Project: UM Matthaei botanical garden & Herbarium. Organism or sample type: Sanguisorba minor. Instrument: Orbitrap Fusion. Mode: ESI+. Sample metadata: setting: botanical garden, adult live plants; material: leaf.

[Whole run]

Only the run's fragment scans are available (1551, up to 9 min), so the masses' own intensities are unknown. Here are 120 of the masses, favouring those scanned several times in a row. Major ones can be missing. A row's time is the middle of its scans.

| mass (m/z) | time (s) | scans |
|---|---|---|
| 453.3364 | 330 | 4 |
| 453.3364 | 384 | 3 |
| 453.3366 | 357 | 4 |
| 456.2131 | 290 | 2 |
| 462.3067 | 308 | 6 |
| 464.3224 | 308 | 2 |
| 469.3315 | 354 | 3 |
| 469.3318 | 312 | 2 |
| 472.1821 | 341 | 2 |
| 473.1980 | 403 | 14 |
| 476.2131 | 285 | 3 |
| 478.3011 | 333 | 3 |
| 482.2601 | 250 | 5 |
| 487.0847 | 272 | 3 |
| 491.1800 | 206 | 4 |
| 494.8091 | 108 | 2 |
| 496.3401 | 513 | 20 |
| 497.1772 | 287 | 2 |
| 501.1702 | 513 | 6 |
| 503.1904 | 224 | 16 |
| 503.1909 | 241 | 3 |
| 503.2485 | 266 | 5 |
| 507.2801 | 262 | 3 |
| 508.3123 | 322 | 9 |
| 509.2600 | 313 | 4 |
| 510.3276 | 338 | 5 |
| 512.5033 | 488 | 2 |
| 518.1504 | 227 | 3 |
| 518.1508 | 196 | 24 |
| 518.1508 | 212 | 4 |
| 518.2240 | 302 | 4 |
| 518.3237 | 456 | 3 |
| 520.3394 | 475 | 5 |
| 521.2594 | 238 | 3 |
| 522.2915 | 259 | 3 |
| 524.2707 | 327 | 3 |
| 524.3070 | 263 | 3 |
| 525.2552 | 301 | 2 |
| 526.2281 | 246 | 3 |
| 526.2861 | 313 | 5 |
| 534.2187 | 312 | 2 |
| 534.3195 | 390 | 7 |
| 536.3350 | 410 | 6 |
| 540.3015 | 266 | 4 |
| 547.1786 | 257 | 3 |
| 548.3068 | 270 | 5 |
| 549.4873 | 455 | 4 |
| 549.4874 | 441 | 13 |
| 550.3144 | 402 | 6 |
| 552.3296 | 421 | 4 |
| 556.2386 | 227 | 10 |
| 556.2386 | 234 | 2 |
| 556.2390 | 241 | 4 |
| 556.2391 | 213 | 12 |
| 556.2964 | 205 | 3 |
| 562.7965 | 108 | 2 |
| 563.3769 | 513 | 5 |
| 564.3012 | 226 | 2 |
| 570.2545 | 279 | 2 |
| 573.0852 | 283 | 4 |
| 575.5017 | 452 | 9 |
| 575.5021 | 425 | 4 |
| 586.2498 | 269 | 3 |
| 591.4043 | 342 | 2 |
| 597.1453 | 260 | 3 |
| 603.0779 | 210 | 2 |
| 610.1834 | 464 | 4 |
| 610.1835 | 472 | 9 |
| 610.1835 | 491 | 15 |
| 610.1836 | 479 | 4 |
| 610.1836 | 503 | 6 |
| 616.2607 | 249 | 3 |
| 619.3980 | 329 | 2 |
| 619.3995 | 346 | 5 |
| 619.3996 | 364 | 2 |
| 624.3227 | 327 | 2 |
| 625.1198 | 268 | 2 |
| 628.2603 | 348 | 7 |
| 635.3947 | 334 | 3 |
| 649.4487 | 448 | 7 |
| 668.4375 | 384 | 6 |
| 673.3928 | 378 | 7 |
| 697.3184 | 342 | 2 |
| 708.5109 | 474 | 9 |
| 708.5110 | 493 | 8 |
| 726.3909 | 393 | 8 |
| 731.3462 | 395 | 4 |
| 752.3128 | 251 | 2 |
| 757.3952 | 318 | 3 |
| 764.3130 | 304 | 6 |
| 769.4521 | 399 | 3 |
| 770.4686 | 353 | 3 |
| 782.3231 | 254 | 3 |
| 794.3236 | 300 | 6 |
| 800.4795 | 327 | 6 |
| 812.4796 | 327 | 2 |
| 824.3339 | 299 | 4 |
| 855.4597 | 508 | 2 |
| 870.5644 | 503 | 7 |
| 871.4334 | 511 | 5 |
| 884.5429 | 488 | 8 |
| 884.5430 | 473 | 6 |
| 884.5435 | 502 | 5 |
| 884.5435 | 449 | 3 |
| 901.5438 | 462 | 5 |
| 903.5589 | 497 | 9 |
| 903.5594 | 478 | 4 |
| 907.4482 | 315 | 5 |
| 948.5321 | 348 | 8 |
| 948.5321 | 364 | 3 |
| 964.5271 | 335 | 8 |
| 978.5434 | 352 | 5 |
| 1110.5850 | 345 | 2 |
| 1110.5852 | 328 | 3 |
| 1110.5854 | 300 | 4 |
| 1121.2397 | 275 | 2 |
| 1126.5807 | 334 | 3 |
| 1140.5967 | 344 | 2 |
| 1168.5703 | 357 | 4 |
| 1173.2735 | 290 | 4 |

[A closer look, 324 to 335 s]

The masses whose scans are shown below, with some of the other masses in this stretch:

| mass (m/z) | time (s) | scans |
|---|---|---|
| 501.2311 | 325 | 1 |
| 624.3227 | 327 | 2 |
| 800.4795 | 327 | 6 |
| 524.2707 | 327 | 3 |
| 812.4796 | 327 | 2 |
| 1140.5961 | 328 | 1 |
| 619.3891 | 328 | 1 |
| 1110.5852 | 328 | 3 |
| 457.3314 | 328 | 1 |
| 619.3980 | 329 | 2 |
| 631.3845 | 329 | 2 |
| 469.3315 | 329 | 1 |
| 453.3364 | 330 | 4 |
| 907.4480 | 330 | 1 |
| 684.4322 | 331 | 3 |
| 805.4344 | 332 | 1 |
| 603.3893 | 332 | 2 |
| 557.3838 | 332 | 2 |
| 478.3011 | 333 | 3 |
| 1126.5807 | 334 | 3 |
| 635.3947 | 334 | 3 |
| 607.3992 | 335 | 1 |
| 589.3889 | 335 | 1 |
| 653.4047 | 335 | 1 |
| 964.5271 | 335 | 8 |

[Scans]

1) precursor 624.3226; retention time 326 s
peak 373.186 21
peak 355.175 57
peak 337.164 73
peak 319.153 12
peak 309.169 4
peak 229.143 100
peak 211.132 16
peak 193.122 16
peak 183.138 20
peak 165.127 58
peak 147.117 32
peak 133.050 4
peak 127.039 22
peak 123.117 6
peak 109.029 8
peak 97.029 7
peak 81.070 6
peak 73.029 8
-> Tentative composition C28H50NO14+. This ion alone may not settle the call. Confidence 0.51.
Annotated peaks: m/z 73.029 C3H5O2+; m/z 81.070 C6H9+; m/z 97.029 C5H5O2+; m/z 109.029 C6H5O2+; m/z 123.117 C9H15+; m/z 127.039 C6H7O3+; m/z 133.050 C5H9O4+; m/z 147.117 C11H15+; m/z 165.127 C11H17O+; m/z 183.138 C11H19O2+; m/z 193.122 C12H17O2+; m/z 211.132 C12H19O3+; m/z 229.143 C12H21O4+; m/z 309.169 C17H25O5+; m/z 319.153 C18H23O5+; m/z 337.164 C18H25O6+; m/z 355.175 C18H27O7+; m/z 373.186 C18H29O8+

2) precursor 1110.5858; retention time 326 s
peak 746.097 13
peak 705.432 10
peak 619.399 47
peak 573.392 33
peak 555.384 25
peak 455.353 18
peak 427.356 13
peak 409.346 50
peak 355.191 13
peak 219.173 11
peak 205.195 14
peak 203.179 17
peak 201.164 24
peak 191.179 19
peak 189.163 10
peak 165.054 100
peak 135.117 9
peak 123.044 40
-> Tentative composition C56H88NO21+. This ion alone may not settle the call. Confidence 0.78.
Annotated peaks: m/z 123.044 C7H7O2+; m/z 135.117 C10H15+; m/z 165.054 C9H9O3+; m/z 189.163 C14H21+; m/z 191.179 C14H23+; m/z 201.164 C15H21+; m/z 203.179 C15H23+; m/z 205.195 C15H25+; m/z 355.191 C22H27O4+; m/z 409.346 C29H45O+; m/z 427.356 C29H47O2+; m/z 455.353 C30H47O3+; m/z 619.399 C39H55O6+; m/z 705.432 C35H63NO13+•

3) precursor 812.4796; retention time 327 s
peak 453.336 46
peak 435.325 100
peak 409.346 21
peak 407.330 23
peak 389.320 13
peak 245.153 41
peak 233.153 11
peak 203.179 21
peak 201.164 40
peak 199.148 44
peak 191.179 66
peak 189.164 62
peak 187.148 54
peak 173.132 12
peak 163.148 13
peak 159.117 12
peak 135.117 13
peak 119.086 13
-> [M+NH4]+ of C42H66O14; probably Wedelin, CC1(C)CCC2(C(=O)OC3OC(CO)C(O)C(O)C3O)CCC3(C)C(=CCC4C5(C)CCC(OC6OC(C(=O)O)C(O)C(O)C6O)C(C)(C)C5CCC43C)C2C1 or a near isomer. Confidence 0.76.
Annotated peaks: m/z 119.086 C9H11+; m/z 135.117 C10H15+; m/z 159.117 C12H15+; m/z 163.148 C12H19+; m/z 173.132 C13H17+; m/z 187.148 C14H19+; m/z 189.164 C14H21+; m/z 191.179 C14H23+; m/z 199.148 C15H19+; m/z 201.164 C15H21+; m/z 203.179 C15H23+; m/z 233.153 C15H21O2+; m/z 245.153 C16H21O2+; m/z 389.320 C29H41+; m/z 407.330 C29H43O+; m/z 409.346 C29H45O+; m/z 435.325 C30H43O2+; m/z 453.336 C30H45O3+

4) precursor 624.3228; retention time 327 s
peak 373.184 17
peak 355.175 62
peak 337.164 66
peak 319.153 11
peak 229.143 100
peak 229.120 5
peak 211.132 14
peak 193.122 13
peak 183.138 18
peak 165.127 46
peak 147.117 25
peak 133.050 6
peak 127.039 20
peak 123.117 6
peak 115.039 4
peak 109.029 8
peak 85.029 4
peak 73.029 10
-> Low-mass fragments fit 147.117 C11H15+, 123.117 C9H15+, 109.029 C6H5O2+, 73.029 C3H5O2+.

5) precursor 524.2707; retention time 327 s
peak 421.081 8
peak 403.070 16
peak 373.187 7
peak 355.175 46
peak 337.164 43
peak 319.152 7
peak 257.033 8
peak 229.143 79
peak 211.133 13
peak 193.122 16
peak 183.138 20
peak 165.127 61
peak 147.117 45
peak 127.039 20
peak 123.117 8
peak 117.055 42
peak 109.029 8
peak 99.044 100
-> Likely formula C23H38O12 ([M+NH4]+, ion C23H42NO12+). Confidence 0.99.
Annotated peaks: m/z 99.044 C5H7O2+; m/z 109.029 C6H5O2+; m/z 117.055 C5H9O3+; m/z 123.117 C9H15+; m/z 127.039 C6H7O3+; m/z 147.117 C11H15+; m/z 165.127 C11H17O+; m/z 183.138 C11H19O2+; m/z 193.122 C12H17O2+; m/z 211.133 C12H19O3+; m/z 229.143 C12H21O4+; m/z 373.187 C18H29O8+ loss of C5H13NO4

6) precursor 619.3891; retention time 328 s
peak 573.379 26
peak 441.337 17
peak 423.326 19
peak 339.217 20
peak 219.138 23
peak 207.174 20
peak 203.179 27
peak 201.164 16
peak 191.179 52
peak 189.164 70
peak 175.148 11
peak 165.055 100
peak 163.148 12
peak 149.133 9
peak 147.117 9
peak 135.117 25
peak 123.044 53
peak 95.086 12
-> Low-mass fragments fit 163.148 C12H19+, 149.133 C11H17+, 147.117 C11H15+, 135.117 C10H15+, 95.086 C7H11+.

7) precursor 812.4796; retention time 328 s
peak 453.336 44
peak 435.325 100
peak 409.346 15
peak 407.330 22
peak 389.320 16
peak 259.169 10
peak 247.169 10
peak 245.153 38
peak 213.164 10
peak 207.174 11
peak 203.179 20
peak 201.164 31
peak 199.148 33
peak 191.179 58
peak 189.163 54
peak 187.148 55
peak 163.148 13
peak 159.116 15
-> [M+NH4]+ of C42H66O14; probably Wedelin, CC1(C)CCC2(C(=O)OC3OC(CO)C(O)C(O)C3O)CCC3(C)C(=CCC4C5(C)CCC(OC6OC(C(=O)O)C(O)C(O)C6O)C(C)(C)C5CCC43C)C2C1 or a near isomer. Confidence 0.76.
Annotated peaks: m/z 159.116 C12H15+; m/z 163.148 C12H19+; m/z 187.148 C14H19+; m/z 189.163 C14H21+; m/z 191.179 C14H23+; m/z 199.148 C15H19+; m/z 201.164 C15H21+; m/z 203.179 C15H23+; m/z 207.174 C14H23O+; m/z 213.164 C16H21+; m/z 245.153 C16H21O2+; m/z 247.169 C16H23O2+; m/z 259.169 C17H23O2+; m/z 389.320 C29H41+; m/z 407.330 C29H43O+; m/z 409.346 C29H45O+; m/z 435.325 C30H43O2+; m/z 453.336 C30H45O3+

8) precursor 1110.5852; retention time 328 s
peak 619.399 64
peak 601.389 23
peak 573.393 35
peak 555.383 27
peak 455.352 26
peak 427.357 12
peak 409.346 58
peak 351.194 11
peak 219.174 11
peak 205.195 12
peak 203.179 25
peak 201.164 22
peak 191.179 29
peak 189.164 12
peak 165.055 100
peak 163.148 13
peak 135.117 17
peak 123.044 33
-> Tentative composition C56H88NO21+. This ion alone may not settle the call. Confidence 0.86.
Annotated peaks: m/z 123.044 C7H7O2+; m/z 135.117 C10H15+; m/z 163.148 C12H19+; m/z 165.055 C9H9O3+; m/z 189.164 C14H21+; m/z 191.179 C14H23+; m/z 201.164 C15H21+; m/z 203.179 C15H23+; m/z 205.195 C15H25+; m/z 219.174 C15H23O+; m/z 409.346 C29H45O+; m/z 427.357 C29H47O2+; m/z 455.352 C30H47O3+; m/z 619.399 C39H55O6+

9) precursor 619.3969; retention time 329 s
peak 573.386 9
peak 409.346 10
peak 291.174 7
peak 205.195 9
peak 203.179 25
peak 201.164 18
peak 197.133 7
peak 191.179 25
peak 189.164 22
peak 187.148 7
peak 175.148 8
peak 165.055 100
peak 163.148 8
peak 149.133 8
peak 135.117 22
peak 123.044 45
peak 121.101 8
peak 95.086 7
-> Likely formula C39H54O6 ([M+H]+, ion C39H55O6+). Confidence 0.86. Likely class: Prenol lipids.
Annotated peaks: m/z 95.086 C7H11+; m/z 121.101 C9H13+; m/z 123.044 C7H7O2+; m/z 135.117 C10H15+; m/z 149.133 C11H17+; m/z 163.148 C12H19+; m/z 165.055 C9H9O3+; m/z 175.148 C13H19+; m/z 187.148 C14H19+; m/z 189.164 C14H21+; m/z 191.179 C14H23+; m/z 197.133 C15H17+; m/z 201.164 C15H21+; m/z 203.179 C15H23+; m/z 205.195 C15H25+; m/z 291.174 C21H23O+; m/z 409.346 C29H45O+
Possible structures for C39H54O6 [M+H]+ (probability): 3-O-cis-Coumaroylmaslinic acid, CC1(C)CCC2(C(=O)O)CCC3(C)C(=CCC4C5(C)CC(O)C(OC(=O)C=Cc6ccc(O)cc6)C(C)(C)C5CCC43C)C2C1 (0.08); CC1CCC2(C(=O)O)CCC3(COc4ccc(C=CC(=O)O)cc4)C(=CCC4C5(C)CCC(O)C(C)(C)C5CCC43C)C2C1C (0.03); something else (0.89)

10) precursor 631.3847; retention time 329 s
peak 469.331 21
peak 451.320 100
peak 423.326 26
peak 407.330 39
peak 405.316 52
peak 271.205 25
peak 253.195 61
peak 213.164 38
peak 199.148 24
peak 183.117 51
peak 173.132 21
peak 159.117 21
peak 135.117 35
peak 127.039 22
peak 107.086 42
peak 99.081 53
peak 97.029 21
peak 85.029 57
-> Tentative composition C36H55O9+. Confidence 0.71.
Annotated peaks: m/z 85.029 C4H5O2+; m/z 97.029 C5H5O2+; m/z 99.081 C6H11O+; m/z 107.086 C8H11+; m/z 127.039 C6H7O3+; m/z 135.117 C10H15+; m/z 159.117 C12H15+; m/z 173.132 C13H17+; m/z 183.117 C14H15+; m/z 199.148 C15H19+; m/z 213.164 C16H21+; m/z 253.195 C19H25+; m/z 271.205 C19H27O+; m/z 405.316 C29H41O+; m/z 407.330 C29H43O+; m/z 423.326 C29H43O2+; m/z 451.320 C30H43O3+ loss of C6H12O6; m/z 469.331 C30H45O4+ loss of C6H10O5

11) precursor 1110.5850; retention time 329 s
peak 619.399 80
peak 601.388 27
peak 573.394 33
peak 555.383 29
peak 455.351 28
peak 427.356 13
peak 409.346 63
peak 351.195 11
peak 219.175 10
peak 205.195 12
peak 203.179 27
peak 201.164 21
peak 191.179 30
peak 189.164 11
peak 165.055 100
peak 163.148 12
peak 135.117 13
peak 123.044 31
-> Tentative composition C56H88NO21+. This ion alone may not settle the call. Confidence 0.83.
Annotated peaks: m/z 123.044 C7H7O2+; m/z 135.117 C10H15+; m/z 163.148 C12H19+; m/z 165.055 C9H9O3+; m/z 189.164 C14H21+; m/z 191.179 C14H23+; m/z 201.164 C15H21+; m/z 203.179 C15H23+; m/z 205.195 C15H25+; m/z 219.175 C15H23O+; m/z 351.195 C23H27O3+; m/z 409.346 C29H45O+; m/z 427.356 C29H47O2+; m/z 455.351 C30H47O3+; m/z 619.399 C39H55O6+

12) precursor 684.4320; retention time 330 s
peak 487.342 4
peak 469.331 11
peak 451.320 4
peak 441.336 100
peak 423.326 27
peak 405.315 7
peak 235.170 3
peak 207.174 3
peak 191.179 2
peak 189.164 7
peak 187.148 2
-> Likely formula C36H58O11 ([M+NH4]+, ion C36H62NO11+). Confidence 0.95.
Annotated peaks: m/z 189.164 C14H21+; m/z 441.336 C29H45O3+; m/z 487.342 C30H47O5+ loss of C6H15NO6

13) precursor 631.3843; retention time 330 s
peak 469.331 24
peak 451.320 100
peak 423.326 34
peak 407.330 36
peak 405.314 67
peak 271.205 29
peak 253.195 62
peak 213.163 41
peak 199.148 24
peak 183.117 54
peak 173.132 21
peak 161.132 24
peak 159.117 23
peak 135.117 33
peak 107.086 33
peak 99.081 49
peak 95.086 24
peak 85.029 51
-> Tentative composition C36H55O9+. Confidence 0.71.
Annotated peaks: m/z 85.029 C4H5O2+; m/z 95.086 C7H11+; m/z 99.081 C6H11O+; m/z 107.086 C8H11+; m/z 135.117 C10H15+; m/z 159.117 C12H15+; m/z 161.132 C12H17+; m/z 173.132 C13H17+; m/z 183.117 C14H15+; m/z 199.148 C15H19+; m/z 213.163 C16H21+; m/z 253.195 C19H25+; m/z 271.205 C19H27O+; m/z 405.314 C29H41O+; m/z 407.330 C29H43O+; m/z 423.326 C29H43O2+; m/z 451.320 C30H43O3+ loss of C6H12O6; m/z 469.331 C30H45O4+ loss of C6H10O5

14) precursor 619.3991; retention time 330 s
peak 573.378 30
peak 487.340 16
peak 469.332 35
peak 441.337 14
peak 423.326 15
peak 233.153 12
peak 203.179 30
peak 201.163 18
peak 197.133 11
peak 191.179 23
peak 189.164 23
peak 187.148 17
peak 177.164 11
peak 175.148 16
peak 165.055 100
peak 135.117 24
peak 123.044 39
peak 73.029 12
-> Likely formula C39H54O6 ([M+H]+, ion C39H55O6+). Confidence 0.82.
Annotated peaks: m/z 73.029 C3H5O2+; m/z 123.044 C7H7O2+; m/z 135.117 C10H15+; m/z 165.055 C9H9O3+; m/z 175.148 C13H19+; m/z 177.164 C13H21+; m/z 187.148 C14H19+; m/z 189.164 C14H21+; m/z 191.179 C14H23+; m/z 197.133 C15H17+; m/z 201.163 C15H21+; m/z 203.179 C15H23+; m/z 233.153 C15H21O2+; m/z 423.326 C29H43O2+ loss of C10H12O4; m/z 441.337 C29H45O3+ loss of C10H10O3; m/z 469.332 C30H45O4+ loss of C9H10O2; m/z 487.340 C30H47O5+ loss of C9H8O
Possible structures for C39H54O6 [M+H]+ (probability): 3-O-cis-Coumaroylmaslinic acid, CC1(C)CCC2(C(=O)O)CCC3(C)C(=CCC4C5(C)CC(O)C(OC(=O)C=Cc6ccc(O)cc6)C(C)(C)C5CCC43C)C2C1 (0.08); CC1CCC2(C(=O)O)CCC3(COc4ccc(C=CC(=O)O)cc4)C(=CCC4C5(C)CCC(O)C(C)(C)C5CCC43C)C2C1C (0.03); something else (0.89)

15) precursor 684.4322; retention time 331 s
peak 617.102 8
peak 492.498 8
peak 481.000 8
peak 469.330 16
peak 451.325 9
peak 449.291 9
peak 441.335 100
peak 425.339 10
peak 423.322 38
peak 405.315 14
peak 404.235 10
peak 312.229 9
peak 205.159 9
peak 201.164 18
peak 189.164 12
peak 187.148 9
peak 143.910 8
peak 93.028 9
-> The ion is C36H62NO11+. Confidence 0.99.
Annotated peaks: m/z 187.148 C14H19+; m/z 189.164 C14H21+; m/z 201.164 C15H21+; m/z 205.159 C14H21O+; m/z 441.335 C29H45O3+; m/z 449.291 C26H41O6+; m/z 451.325 C23H47O8+

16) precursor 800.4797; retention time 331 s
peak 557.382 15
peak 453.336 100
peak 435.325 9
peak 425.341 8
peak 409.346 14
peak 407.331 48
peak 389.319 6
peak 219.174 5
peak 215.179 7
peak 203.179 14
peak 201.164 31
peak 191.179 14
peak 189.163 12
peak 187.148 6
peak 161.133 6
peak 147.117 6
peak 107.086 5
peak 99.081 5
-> Likely formula C41H66O14 ([M+NH4]+, ion C41H70NO14+). Confidence 0.98.
Annotated peaks: m/z 99.081 C6H11O+; m/z 107.086 C8H11+; m/z 147.117 C11H15+; m/z 161.133 C12H17+; m/z 187.148 C14H19+; m/z 189.163 C14H21+; m/z 191.179 C14H23+; m/z 201.164 C15H21+; m/z 203.179 C15H23+; m/z 215.179 C16H23+; m/z 219.174 C15H23O+; m/z 389.319 C29H41+; m/z 407.331 C29H43O+; m/z 409.346 C29H45O+; m/z 425.341 C29H45O2+; m/z 435.325 C30H43O2+; m/z 453.336 C30H45O3+; m/z 557.382 C34H53O6+

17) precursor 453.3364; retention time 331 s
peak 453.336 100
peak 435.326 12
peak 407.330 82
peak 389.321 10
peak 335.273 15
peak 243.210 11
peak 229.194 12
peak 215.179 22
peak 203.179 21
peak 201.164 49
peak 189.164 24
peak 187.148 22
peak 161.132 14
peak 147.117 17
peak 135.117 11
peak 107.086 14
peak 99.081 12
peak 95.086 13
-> The ion is C30H45O3+. Confidence 1.00. Likely class: Prenol lipids.
Annotated peaks: m/z 95.086 C7H11+; m/z 99.081 C6H11O+; m/z 107.086 C8H11+; m/z 135.117 C10H15+; m/z 147.117 C11H15+; m/z 161.132 C12H17+; m/z 187.148 C14H19+; m/z 189.164 C14H21+; m/z 201.164 C15H21+; m/z 203.179 C15H23+; m/z 215.179 C16H23+; m/z 229.194 C17H25+; m/z 243.210 C18H27+; m/z 335.273 C25H35+ loss of C5H10O3; m/z 389.321 C29H41+ loss of CH2O2 + H2O; m/z 407.330 C29H43O+ loss of CH2O2; m/z 435.326 C30H43O2+ loss of H2O; m/z 453.336 precursor

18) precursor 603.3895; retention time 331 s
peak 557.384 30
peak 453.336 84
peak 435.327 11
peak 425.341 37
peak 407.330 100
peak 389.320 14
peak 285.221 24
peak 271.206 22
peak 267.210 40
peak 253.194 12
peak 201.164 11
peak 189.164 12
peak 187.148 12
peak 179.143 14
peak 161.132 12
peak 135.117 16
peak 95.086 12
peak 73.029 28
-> Likely formula C35H54O8 ([M+H]+, ion C35H55O8+). Confidence 0.79.
Annotated peaks: m/z 73.029 C3H5O2+; m/z 95.086 C7H11+; m/z 135.117 C10H15+; m/z 161.132 C12H17+; m/z 179.143 C12H19O+; m/z 187.148 C14H19+; m/z 189.164 C14H21+; m/z 201.164 C15H21+; m/z 267.210 C20H27+; m/z 271.206 C19H27O+; m/z 285.221 C20H29O+; m/z 389.320 C29H41+; m/z 407.330 C29H43O+ loss of C6H12O7; m/z 425.341 C29H45O2+ loss of C6H10O6; m/z 435.327 C30H43O2+ loss of C5H12O6; m/z 453.336 C30H45O3+ loss of C5H10O5; m/z 557.384 C34H53O6+ loss of CH2O2

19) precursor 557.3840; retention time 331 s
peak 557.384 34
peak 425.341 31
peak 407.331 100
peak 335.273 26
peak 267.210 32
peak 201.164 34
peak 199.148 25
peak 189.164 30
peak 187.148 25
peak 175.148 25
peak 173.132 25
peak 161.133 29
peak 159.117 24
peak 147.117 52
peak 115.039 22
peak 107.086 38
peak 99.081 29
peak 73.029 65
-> The ion is C34H53O6+. Confidence 0.99.
Annotated peaks: m/z 73.029 C3H5O2+; m/z 99.081 C6H11O+; m/z 107.086 C8H11+; m/z 115.039 C5H7O3+; m/z 147.117 C11H15+; m/z 159.117 C12H15+; m/z 161.133 C12H17+; m/z 173.132 C13H17+; m/z 175.148 C13H19+; m/z 187.148 C14H19+; m/z 189.164 C14H21+; m/z 199.148 C15H19+; m/z 201.164 C15H21+; m/z 267.210 C20H27+; m/z 335.273 C25H35+; m/z 407.331 C29H43O+ loss of C5H10O5; m/z 425.341 C29H45O2+ loss of C5H8O4; m/z 557.384 precursor

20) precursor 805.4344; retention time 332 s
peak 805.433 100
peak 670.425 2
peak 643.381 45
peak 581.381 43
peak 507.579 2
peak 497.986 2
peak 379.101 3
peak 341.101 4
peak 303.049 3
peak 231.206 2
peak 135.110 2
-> Elutes with scan 16, and together they fit one molecule, C41H66O14, as [M+NH4]+ there and [M+Na]+ here. Tentatively CC1(C)CCC2(C(=O)OC3OC(CO)C(O)C(O)C3O)C(O)CC3(C)C(=CCC4C5(C)CCC(OC6OCC(O)C(O)C6O)C(C)(CO)C5CCC43C)C2C1 or a related isomer (C41H66O14, [M+Na]+). Confidence 0.52.
Annotated peaks: m/z 379.101 C16H20NaO9+; m/z 581.381 C34H54NaO6+; m/z 643.381 C35H56NaO9+ loss of C6H10O5; m/z 805.433 precursor
Possible structures for C41H66O14 [M+Na]+ (probability): CC1(C)CCC2(C(=O)OC3OC(CO)C(O)C(O)C3O)C(O)CC3(C)C(=CCC4C5(C)CCC(OC6OCC(O)C(O)C6O)C(C)(CO)C5CCC43C)C2C1 (0.32); CC1(C)CCC2(C(=O)OC3OC(CO)C(O)C(O)C3O)C(O)CC3(C)C(=CCC4C5(C)CCCC(C)(OC6OC(CO)C(O)C(O)C6O)C5CCC43C)C2C1 (0.14); Ilekudinoside D, CC1CCC2(C(=O)OC3OC(CO)C(O)C(O)C3O)CCC3(C)C(=CCC4C5(C)CCC(OC6OCC(O)C(O)C6O)C(C)(CO)C5CCC43C)C2C1(C)O (0.07); something else (0.47)

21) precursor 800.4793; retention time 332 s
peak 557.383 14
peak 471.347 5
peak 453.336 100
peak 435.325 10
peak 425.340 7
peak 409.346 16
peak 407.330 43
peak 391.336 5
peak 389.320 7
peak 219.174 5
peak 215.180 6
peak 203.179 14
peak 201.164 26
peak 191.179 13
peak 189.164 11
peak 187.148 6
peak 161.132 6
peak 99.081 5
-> Elutes with scan 20, and together they fit one molecule, C41H66O14, as [M+Na]+ there and [M+NH4]+ here. That would make the ion C41H70NO14+.
Annotated peaks: m/z 99.081 C6H11O+; m/z 161.132 C12H17+; m/z 187.148 C14H19+; m/z 189.164 C14H21+; m/z 191.179 C14H23+; m/z 201.164 C15H21+; m/z 203.179 C15H23+; m/z 215.180 C16H23+; m/z 219.174 C15H23O+; m/z 389.320 C29H41+; m/z 391.336 C29H43+; m/z 407.330 C29H43O+; m/z 409.346 C29H45O+; m/z 425.340 C29H45O2+; m/z 435.325 C30H43O2+; m/z 453.336 C30H45O3+; m/z 471.347 C30H47O4+; m/z 557.383 C34H53O6+

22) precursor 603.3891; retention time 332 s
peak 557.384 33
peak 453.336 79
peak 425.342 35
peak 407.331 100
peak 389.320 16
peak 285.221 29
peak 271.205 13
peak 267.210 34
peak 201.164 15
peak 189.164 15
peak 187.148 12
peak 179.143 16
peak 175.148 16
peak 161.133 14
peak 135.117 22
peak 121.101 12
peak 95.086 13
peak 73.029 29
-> Likely formula C35H54O8 ([M+H]+, ion C35H55O8+). Confidence 0.79.
Annotated peaks: m/z 73.029 C3H5O2+; m/z 95.086 C7H11+; m/z 121.101 C9H13+; m/z 135.117 C10H15+; m/z 161.133 C12H17+; m/z 175.148 C13H19+; m/z 179.143 C12H19O+; m/z 187.148 C14H19+; m/z 189.164 C14H21+; m/z 201.164 C15H21+; m/z 267.210 C20H27+; m/z 271.205 C19H27O+; m/z 285.221 C20H29O+; m/z 389.320 C29H41+; m/z 407.331 C29H43O+ loss of C6H12O7; m/z 425.342 C29H45O2+ loss of C6H10O6; m/z 453.336 C30H45O3+ loss of C5H10O5; m/z 557.384 C34H53O6+ loss of CH2O2

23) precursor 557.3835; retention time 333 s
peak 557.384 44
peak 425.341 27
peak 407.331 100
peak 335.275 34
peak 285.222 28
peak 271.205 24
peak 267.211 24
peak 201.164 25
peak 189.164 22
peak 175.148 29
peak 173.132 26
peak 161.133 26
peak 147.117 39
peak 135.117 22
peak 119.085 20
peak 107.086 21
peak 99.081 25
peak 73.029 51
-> The ion is C34H53O6+. Confidence 0.99.
Annotated peaks: m/z 73.029 C3H5O2+; m/z 99.081 C6H11O+; m/z 107.086 C8H11+; m/z 119.085 C9H11+; m/z 135.117 C10H15+; m/z 147.117 C11H15+; m/z 161.133 C12H17+; m/z 173.132 C13H17+; m/z 175.148 C13H19+; m/z 189.164 C14H21+; m/z 201.164 C15H21+; m/z 267.211 C20H27+; m/z 271.205 C19H27O+; m/z 285.222 C20H29O+; m/z 335.275 C25H35+; m/z 407.331 C29H43O+ loss of C5H10O5; m/z 425.341 C29H45O2+ loss of C5H8O4; m/z 557.384 precursor

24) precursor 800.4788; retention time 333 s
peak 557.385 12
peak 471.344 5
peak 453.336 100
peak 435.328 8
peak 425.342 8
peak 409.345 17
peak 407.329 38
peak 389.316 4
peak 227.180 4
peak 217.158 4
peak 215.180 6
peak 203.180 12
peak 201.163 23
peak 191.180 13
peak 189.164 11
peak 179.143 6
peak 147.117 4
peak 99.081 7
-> Appears at about the same time as scan 20, and the two masses fit one molecule, C41H66O14, as [M+Na]+ there and [M+NH4]+ here. That would make the ion C41H70NO14+.
Annotated peaks: m/z 99.081 C6H11O+; m/z 147.117 C11H15+; m/z 179.143 C12H19O+; m/z 189.164 C14H21+; m/z 191.180 C14H23+; m/z 201.163 C15H21+; m/z 203.180 C15H23+; m/z 215.180 C16H23+; m/z 217.158 C15H21O+; m/z 227.180 C17H23+; m/z 407.329 C29H43O+; m/z 425.342 C29H45O2+; m/z 435.328 C30H43O2+; m/z 453.336 C30H45O3+; m/z 557.385 C34H53O6+

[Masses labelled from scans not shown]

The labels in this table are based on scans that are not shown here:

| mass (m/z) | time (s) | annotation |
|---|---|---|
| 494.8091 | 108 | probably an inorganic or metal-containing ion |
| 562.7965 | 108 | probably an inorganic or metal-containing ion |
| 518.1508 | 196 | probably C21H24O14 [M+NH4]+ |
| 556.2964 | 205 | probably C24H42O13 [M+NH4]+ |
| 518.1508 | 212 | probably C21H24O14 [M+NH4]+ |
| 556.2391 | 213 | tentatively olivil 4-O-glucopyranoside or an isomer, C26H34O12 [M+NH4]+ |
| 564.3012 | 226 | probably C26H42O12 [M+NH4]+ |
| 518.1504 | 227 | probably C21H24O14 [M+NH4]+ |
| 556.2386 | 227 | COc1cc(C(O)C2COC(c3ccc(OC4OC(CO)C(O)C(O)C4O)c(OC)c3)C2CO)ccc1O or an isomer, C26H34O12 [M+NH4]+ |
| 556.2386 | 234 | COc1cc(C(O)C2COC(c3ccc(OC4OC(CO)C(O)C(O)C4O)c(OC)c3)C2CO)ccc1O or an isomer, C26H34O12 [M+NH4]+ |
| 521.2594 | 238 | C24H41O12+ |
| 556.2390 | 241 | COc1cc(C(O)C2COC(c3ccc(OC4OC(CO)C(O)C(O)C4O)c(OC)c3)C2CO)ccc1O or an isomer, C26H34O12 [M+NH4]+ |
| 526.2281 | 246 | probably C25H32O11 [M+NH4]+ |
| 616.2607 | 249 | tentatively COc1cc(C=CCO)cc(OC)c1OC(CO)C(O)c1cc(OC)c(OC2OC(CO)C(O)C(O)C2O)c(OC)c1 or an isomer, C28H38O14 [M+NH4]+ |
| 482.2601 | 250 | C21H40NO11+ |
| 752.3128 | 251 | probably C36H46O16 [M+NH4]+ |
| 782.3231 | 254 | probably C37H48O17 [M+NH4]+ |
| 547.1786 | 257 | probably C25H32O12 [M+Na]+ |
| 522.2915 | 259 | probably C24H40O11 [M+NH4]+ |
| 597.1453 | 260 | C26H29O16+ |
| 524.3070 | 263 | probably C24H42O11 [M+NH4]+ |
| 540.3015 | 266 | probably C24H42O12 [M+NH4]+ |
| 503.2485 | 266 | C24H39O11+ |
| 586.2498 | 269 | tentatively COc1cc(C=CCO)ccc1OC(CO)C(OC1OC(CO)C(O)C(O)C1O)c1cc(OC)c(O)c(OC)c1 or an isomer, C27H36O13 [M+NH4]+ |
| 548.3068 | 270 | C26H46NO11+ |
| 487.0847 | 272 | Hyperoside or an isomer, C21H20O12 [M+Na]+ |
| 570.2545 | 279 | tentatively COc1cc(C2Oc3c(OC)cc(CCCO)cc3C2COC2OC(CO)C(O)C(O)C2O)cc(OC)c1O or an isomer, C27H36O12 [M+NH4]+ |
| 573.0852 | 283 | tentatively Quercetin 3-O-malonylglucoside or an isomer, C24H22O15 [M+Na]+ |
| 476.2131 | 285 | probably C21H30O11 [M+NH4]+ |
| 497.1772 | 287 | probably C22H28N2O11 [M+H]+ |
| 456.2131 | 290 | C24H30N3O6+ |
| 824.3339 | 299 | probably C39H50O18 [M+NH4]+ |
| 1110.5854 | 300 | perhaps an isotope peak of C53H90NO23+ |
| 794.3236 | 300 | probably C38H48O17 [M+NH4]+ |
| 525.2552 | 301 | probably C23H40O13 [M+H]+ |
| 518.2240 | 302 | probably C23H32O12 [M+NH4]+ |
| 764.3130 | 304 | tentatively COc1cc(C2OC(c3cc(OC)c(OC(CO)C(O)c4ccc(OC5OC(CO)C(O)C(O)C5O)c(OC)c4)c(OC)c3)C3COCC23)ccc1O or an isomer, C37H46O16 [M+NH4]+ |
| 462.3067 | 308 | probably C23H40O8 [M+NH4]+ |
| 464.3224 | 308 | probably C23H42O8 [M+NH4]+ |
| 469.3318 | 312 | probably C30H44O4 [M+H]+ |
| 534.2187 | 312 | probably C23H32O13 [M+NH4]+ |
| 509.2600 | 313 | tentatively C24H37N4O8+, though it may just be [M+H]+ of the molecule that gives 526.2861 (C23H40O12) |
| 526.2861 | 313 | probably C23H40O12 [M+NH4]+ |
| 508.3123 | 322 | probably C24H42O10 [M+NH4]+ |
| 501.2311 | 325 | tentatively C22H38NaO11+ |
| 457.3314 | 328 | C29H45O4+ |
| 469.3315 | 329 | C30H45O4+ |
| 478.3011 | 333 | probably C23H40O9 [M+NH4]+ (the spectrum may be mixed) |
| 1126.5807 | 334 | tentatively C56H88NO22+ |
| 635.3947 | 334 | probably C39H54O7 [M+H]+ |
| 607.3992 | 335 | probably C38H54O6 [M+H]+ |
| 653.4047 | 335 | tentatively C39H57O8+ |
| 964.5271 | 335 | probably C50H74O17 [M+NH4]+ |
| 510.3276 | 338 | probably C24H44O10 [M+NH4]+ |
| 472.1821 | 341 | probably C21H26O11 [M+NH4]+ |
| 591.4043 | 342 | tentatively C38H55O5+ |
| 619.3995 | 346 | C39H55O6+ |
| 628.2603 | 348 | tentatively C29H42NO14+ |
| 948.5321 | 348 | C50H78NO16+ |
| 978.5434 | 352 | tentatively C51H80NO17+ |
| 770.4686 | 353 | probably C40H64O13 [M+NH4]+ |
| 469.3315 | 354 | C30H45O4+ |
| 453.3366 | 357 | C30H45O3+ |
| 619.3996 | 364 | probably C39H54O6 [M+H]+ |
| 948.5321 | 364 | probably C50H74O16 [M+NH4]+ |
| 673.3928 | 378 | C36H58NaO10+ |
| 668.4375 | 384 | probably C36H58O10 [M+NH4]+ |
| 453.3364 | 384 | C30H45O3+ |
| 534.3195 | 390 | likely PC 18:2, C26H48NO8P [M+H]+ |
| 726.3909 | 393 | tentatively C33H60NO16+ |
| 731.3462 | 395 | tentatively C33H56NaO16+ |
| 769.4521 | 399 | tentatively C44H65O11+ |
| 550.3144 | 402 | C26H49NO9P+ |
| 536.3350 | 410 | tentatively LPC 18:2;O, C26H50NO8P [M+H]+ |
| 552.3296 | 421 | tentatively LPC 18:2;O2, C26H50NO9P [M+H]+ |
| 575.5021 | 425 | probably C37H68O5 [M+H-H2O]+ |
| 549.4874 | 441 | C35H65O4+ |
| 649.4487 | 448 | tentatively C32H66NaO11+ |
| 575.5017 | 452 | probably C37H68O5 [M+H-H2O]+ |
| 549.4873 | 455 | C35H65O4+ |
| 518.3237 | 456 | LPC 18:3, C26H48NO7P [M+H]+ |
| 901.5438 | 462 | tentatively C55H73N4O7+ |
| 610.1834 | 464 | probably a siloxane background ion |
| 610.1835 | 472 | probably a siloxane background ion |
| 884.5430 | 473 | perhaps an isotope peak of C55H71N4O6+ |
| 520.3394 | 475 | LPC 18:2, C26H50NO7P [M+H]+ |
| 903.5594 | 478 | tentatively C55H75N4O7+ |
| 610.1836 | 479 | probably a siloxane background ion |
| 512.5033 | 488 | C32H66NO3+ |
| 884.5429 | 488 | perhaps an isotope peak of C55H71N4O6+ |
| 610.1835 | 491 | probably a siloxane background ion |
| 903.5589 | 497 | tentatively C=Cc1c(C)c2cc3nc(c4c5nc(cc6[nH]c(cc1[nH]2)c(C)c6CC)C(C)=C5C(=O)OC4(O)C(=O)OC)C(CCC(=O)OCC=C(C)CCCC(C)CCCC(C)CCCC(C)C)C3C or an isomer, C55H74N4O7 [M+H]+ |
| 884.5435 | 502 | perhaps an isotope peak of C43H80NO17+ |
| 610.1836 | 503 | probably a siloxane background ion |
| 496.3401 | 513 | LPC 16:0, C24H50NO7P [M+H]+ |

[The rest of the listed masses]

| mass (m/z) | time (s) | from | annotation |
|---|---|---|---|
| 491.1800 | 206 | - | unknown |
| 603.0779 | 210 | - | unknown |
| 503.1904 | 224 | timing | probably [M+H-2H2O]+ of the molecule that gives 556.2386 (C26H34O12) |
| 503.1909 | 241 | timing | probably [M+H-2H2O]+ of the molecule that gives 556.2390 (C26H34O12) |
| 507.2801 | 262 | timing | probably [M+H]+ of the molecule that gives 524.3070 (C24H42O11) |
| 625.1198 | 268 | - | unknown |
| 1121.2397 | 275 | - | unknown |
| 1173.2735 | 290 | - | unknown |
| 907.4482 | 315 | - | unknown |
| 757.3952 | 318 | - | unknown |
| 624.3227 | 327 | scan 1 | tentatively C28H50NO14+ |
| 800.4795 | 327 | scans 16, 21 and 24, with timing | probably [M+NH4]+ of the molecule that gives 805.4344 (C41H66O14) |
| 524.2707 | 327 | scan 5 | probably C23H38O12 [M+NH4]+ |
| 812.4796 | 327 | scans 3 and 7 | likely Wedelin or an isomer, C42H66O14 [M+NH4]+ |
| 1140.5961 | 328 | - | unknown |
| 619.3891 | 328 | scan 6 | unknown |
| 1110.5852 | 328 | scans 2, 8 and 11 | tentatively C56H88NO21+ |
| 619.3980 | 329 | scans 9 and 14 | probably C39H54O6 [M+H]+ |
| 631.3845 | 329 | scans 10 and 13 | tentatively C36H55O9+ |
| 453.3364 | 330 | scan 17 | C30H45O3+ |
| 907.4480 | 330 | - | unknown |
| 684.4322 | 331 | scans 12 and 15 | probably C36H58O11 [M+NH4]+ |
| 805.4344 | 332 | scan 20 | tentatively CC1(C)CCC2(C(=O)OC3OC(CO)C(O)C(O)C3O)C(O)CC3(C)C(=CCC4C5(C)CCC(OC6OCC(O)C(O)C6O)C(C)(CO)C5CCC43C)C2C1 or an isomer, C41H66O14 [M+Na]+ |
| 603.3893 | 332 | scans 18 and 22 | probably C35H54O8 [M+H]+ |
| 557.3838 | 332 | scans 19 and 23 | C34H53O6+ |
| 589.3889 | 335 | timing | probably [M+H-H2O]+ of the molecule that gives 607.3992 (C38H54O6) |
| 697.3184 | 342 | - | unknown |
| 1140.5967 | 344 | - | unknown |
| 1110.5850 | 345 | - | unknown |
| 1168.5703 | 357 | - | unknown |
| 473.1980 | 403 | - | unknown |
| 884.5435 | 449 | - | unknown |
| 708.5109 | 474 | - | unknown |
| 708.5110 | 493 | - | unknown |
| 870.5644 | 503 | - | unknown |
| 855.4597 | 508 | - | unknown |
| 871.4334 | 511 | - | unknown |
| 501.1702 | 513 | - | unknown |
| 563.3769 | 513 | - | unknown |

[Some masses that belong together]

- At 227 s, 2 masses probably come from one molecule, COc1cc(C(O)C2COC(c3ccc(OC4OC(CO)C(O)C(O)C4O)c(OC)c3)C2CO)ccc1O or an isomer (C26H34O12): 556.2386 [M+NH4]+ and 503.1904 [M+H-2H2O]+.
- At 241 s, 2 masses probably come from one molecule, COc1cc(C(O)C2COC(c3ccc(OC4OC(CO)C(O)C(O)C4O)c(OC)c3)C2CO)ccc1O or an isomer (C26H34O12): 556.2390 [M+NH4]+ and 503.1909 [M+H-2H2O]+.
- At 263 s, 2 masses probably come from one molecule, C24H42O11: 524.3070 [M+NH4]+ and 507.2801 [M+H]+.
- At 332 s, 2 masses probably come from one molecule, tentatively CC1(C)CCC2(C(=O)OC3OC(CO)C(O)C(O)C3O)C(O)CC3(C)C(=CCC4C5(C)CCC(OC6OCC(O)C(O)C6O)C(C)(CO)C5CCC43C)C2C1 or an isomer (C41H66O14): 805.4344 [M+Na]+ and 800.4795 [M+NH4]+.
- At 335 s, 2 masses probably come from one molecule, C38H54O6: 607.3992 [M+H]+ and 589.3889 [M+H-H2O]+.